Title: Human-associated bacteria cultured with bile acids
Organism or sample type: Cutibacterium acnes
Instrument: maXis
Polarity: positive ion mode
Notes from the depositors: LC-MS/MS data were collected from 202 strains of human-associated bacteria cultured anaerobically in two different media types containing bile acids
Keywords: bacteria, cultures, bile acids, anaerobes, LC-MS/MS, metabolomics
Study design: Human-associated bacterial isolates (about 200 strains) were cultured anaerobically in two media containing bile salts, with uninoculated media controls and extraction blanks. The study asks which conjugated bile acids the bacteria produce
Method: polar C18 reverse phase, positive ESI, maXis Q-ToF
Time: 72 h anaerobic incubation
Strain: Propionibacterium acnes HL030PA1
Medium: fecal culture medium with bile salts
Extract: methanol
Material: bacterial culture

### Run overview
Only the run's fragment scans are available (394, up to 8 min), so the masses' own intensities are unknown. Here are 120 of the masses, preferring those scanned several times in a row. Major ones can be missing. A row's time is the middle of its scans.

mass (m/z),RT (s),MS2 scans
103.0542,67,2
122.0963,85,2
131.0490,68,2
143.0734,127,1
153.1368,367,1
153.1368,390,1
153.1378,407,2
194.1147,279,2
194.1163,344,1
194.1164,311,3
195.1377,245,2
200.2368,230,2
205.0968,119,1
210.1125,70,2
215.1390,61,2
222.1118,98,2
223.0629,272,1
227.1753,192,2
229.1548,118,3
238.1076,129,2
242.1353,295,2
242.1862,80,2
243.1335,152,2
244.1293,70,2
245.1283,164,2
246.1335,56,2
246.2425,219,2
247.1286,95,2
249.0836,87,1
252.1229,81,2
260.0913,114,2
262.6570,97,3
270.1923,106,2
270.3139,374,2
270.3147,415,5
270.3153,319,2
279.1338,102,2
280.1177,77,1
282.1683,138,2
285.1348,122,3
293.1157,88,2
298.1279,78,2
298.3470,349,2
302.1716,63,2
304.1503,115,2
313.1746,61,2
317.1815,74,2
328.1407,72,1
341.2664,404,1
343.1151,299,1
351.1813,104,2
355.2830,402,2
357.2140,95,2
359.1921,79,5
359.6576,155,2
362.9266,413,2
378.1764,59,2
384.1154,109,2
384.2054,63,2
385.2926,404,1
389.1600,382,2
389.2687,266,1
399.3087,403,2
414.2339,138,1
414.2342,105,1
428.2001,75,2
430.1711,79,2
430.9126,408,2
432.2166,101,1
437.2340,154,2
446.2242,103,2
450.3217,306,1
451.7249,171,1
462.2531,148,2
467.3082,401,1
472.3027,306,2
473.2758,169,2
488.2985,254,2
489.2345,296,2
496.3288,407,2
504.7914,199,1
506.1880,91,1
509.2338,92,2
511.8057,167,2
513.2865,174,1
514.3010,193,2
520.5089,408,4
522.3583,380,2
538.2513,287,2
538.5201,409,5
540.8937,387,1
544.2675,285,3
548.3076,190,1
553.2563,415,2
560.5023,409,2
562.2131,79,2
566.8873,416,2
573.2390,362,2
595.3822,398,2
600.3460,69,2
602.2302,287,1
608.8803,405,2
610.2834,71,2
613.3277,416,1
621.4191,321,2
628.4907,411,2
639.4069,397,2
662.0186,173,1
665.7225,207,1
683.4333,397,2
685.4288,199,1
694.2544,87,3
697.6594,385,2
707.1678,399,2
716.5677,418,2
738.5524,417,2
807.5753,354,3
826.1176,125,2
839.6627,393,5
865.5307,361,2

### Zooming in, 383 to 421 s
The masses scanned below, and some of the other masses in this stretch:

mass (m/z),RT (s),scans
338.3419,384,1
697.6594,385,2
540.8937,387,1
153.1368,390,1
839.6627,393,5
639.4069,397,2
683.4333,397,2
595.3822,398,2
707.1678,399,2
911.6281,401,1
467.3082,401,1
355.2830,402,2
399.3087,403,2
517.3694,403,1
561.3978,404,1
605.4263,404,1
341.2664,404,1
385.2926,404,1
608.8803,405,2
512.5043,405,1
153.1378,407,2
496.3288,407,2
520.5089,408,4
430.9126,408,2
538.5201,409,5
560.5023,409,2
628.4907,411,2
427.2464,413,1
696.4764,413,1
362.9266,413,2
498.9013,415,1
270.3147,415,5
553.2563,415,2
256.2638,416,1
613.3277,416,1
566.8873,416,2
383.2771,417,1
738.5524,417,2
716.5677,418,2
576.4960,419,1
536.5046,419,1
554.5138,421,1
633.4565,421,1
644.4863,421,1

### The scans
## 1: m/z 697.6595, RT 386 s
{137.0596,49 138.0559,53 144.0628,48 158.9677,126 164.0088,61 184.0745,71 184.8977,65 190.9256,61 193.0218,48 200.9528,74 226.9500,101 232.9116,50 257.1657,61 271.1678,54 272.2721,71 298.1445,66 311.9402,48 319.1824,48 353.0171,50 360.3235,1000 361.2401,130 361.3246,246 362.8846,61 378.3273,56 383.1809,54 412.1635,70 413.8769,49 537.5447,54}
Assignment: The ion is C44H86N2NaO2+. This scan alone may not settle the call. Confidence 0.93.

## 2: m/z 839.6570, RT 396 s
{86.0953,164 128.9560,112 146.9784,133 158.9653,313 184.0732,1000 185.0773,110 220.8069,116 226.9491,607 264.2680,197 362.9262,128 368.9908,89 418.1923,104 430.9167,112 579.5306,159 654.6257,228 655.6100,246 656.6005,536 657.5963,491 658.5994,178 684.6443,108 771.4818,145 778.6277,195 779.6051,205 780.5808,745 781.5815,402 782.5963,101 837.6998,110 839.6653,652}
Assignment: Neutral losses: C3H9N to 780.5808. Assigned ions: 781.5815 C42H83N2NaO7P+, 779.6051 C43H85N2NaO6P+, 579.5306 C35H72NaO4+, 264.2680 C18H34N+. Ion formula probably C46H93N2NaO7P+. Confidence 0.61.

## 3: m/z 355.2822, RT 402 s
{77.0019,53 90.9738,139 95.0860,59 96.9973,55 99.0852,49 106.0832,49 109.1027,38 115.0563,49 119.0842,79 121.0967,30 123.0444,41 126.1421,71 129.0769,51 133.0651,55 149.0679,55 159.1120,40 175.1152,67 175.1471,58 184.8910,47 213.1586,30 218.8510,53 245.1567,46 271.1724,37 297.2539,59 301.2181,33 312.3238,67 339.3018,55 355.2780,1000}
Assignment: Fragments with one fitting formula: 123.0444 C7H7O2+, 121.0967 C4H13N2O2+, 95.0860 C7H11+.

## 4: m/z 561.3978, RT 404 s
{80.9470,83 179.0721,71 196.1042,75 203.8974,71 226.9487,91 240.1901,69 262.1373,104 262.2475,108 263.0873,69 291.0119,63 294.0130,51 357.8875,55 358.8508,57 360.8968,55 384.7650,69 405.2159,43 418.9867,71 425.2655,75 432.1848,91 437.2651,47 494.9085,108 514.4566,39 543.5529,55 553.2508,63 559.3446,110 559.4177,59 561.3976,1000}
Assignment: Ion formula probably C28H58NaO9+. This scan alone may not settle the call.

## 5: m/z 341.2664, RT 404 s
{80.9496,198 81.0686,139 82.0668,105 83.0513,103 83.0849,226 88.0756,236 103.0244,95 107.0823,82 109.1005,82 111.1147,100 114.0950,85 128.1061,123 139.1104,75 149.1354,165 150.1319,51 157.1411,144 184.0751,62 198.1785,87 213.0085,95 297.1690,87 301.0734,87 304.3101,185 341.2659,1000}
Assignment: Fragments with one fitting formula: 109.1005 C8H13+, 88.0756 C4H10NO+, 83.0849 C6H11+.

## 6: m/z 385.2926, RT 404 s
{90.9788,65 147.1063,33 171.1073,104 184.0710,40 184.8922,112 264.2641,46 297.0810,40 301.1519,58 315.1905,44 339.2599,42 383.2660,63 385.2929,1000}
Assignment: Reads as siloxane background ion. This scan alone may not settle the call. Confidence 0.88.

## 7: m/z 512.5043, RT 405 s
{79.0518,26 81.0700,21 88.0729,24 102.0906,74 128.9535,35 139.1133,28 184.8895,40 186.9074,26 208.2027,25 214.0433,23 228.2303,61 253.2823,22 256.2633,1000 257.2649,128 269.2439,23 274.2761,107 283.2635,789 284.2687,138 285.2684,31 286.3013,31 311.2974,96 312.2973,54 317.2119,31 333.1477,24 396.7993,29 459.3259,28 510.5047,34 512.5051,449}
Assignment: The ion is C32H66NO3+. This scan alone may not settle the call. Confidence 0.94.

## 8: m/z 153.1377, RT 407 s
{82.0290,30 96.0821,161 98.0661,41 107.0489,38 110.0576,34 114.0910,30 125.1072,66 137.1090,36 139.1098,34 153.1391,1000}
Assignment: Neutral losses: C2H4 to 125.1072. The ion is C9H17N2+. This scan alone may not settle the call.

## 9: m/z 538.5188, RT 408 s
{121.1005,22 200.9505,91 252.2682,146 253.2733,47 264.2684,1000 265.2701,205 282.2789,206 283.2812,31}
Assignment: Fragment formulas: 282.2789 C18H36NO+, 264.2684 C18H34N+. The fragments point to ceramide: Cer 18:1;O2/16:0, C34H67NO3, [M+H]+.

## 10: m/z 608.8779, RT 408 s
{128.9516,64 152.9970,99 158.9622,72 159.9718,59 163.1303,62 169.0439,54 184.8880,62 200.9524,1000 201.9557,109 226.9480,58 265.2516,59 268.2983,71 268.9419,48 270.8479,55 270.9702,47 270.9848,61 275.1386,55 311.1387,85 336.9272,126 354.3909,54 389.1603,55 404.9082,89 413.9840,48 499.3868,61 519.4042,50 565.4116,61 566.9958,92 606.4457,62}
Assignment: Reads as inorganic or metal-containing ion. This scan alone may not settle the call. Confidence 0.74.

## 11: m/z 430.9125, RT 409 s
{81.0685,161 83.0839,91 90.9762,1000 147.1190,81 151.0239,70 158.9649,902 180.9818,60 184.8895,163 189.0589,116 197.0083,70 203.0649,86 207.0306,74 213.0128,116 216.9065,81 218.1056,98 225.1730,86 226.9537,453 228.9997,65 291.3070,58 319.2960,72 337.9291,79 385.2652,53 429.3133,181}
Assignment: Reads as salt cluster ion. Confidence 0.84.

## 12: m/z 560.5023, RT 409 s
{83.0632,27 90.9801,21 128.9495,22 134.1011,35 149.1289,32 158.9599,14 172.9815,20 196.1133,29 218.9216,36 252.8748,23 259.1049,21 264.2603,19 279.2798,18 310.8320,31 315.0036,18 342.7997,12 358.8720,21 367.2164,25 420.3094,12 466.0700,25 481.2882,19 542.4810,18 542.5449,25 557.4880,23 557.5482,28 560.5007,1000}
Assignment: Comes out with scan 9, and together they fit one molecule, C34H67NO3, as [M+H]+ there and [M+Na]+ here. So this ion is probably C34H67NNaO3+.

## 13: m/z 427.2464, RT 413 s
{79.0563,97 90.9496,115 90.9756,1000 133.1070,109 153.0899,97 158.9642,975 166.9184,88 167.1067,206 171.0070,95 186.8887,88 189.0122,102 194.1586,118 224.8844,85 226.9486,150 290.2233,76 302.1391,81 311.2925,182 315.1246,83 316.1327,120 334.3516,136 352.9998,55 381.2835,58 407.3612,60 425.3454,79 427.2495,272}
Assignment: Ion formula probably C24H36NaO5+. This scan alone may not settle the call. Some main peaks are unassigned, so the spectrum may be mixed.

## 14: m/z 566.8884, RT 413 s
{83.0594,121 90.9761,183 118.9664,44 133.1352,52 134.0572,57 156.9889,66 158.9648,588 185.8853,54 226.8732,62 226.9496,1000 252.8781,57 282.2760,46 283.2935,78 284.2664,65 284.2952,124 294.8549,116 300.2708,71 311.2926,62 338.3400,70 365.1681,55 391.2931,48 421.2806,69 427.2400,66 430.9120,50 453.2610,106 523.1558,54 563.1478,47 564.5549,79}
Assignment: Reads as salt cluster ion. This scan alone may not settle the call. Confidence 0.77.

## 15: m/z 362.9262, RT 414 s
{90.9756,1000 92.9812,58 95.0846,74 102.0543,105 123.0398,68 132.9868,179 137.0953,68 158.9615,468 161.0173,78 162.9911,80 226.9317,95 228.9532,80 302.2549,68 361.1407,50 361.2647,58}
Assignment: Fragments with one fitting formula: 102.0543 C4H8NO2+, 95.0846 C7H11+.

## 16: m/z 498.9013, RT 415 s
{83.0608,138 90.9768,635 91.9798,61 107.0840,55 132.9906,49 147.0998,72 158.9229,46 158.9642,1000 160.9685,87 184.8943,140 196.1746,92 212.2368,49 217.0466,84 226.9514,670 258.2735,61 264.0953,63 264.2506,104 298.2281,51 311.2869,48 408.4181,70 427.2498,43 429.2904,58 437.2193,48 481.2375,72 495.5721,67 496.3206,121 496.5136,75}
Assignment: Reads as salt cluster ion. Confidence 0.80.

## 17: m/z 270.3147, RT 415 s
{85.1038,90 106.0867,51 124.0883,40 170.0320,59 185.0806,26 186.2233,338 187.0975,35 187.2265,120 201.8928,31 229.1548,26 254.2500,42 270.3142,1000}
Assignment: The ion is C18H40N+. This scan alone may not settle the call.

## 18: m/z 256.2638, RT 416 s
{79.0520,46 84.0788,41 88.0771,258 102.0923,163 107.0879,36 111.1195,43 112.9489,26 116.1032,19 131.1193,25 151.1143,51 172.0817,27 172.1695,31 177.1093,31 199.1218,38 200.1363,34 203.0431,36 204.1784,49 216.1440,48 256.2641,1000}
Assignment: The ion is C16H34NO+. This scan alone may not settle the call.

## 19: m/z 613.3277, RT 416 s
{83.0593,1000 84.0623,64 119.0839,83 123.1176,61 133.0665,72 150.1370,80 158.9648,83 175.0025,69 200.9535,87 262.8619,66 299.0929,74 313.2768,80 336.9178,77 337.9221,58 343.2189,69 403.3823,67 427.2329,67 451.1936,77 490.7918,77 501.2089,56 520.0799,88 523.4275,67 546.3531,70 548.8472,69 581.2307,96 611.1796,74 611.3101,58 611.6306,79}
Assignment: Ion formula probably C34H37N12+. This scan alone may not settle the call.

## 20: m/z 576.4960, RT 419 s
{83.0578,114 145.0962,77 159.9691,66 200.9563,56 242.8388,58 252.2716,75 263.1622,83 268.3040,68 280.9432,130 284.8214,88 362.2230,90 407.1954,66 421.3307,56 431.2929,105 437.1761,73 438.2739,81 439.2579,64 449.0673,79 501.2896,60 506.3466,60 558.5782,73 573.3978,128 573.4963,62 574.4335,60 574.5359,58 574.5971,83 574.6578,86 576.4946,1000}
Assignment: The ion is C34H67NNaO4+. This ion alone may not settle the call.

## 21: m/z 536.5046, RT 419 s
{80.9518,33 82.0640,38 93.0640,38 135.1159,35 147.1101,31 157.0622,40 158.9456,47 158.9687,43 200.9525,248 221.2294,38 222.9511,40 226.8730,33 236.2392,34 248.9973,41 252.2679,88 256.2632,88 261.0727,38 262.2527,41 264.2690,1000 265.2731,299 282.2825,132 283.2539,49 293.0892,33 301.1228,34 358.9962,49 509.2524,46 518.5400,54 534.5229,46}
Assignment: Fragment formulas: 264.2690 C18H34N+, 256.2632 C16H34NO+, 252.2679 C17H34N+. Ion C34H66NO3+, likely [M+H]+ of C34H65NO3; structure open. Confidence 0.98. Class: Sphingolipids.

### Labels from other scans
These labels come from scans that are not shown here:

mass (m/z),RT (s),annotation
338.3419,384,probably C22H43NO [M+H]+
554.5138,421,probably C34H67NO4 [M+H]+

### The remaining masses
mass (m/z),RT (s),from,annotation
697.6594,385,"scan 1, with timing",probably [2M+Na]+ of the molecule that gives 338.3419 (C22H43NO)
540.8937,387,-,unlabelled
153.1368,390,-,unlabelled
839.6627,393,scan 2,tentatively C46H93N2NaO7P+
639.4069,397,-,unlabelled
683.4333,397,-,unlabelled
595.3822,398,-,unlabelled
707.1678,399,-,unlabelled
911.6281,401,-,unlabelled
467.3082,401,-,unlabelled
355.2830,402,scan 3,unlabelled
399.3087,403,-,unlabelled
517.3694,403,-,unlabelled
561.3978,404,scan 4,tentatively C28H58NaO9+
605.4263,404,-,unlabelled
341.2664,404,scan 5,unlabelled
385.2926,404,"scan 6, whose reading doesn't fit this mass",unlabelled
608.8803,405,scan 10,probably an inorganic or metal-containing ion
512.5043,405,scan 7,probably C32H66NO3+
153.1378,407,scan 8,probably C9H17N2+
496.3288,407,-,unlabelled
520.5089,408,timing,probably [M+H-H2O]+ of the molecule that gives 538.5201 (Cer 18:1;O2/16:0)
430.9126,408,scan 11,probably a salt cluster ion
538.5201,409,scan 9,"Cer 18:1;O2/16:0, C34H67NO3 [M+H]+"
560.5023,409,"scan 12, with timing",probably [M+Na]+ of the molecule that gives 538.5201 (Cer 18:1;O2/16:0)
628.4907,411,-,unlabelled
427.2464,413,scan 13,tentatively C24H36NaO5+ (the spectrum may be mixed)
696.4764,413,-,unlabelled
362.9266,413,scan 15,unlabelled
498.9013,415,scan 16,probably a salt cluster ion
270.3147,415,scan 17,probably C18H40N+
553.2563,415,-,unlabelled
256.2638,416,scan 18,probably C16H34NO+
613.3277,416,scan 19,tentatively C34H37N12+
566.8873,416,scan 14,probably a salt cluster ion
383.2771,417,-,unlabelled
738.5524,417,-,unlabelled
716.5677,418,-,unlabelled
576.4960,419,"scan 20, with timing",probably [M+Na]+ of the molecule that gives 554.5138 (C34H67NO4)
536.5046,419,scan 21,probably C34H65NO3 [M+H]+
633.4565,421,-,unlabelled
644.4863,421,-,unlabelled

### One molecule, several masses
- At 384 s, 2 masses probably come from one molecule, C22H43NO: 338.3419 [M+H]+ and 697.6594 [2M+Na]+.
- At 409 s, 3 masses probably come from one molecule, Cer 18:1;O2/16:0 (C34H67NO3): 538.5201 [M+H]+, 560.5023 [M+Na]+ and 520.5089 [M+H-H2O]+.
- At 421 s, 2 masses probably come from one molecule, C34H67NO4: 554.5138 [M+H]+ and 576.4960 [M+Na]+.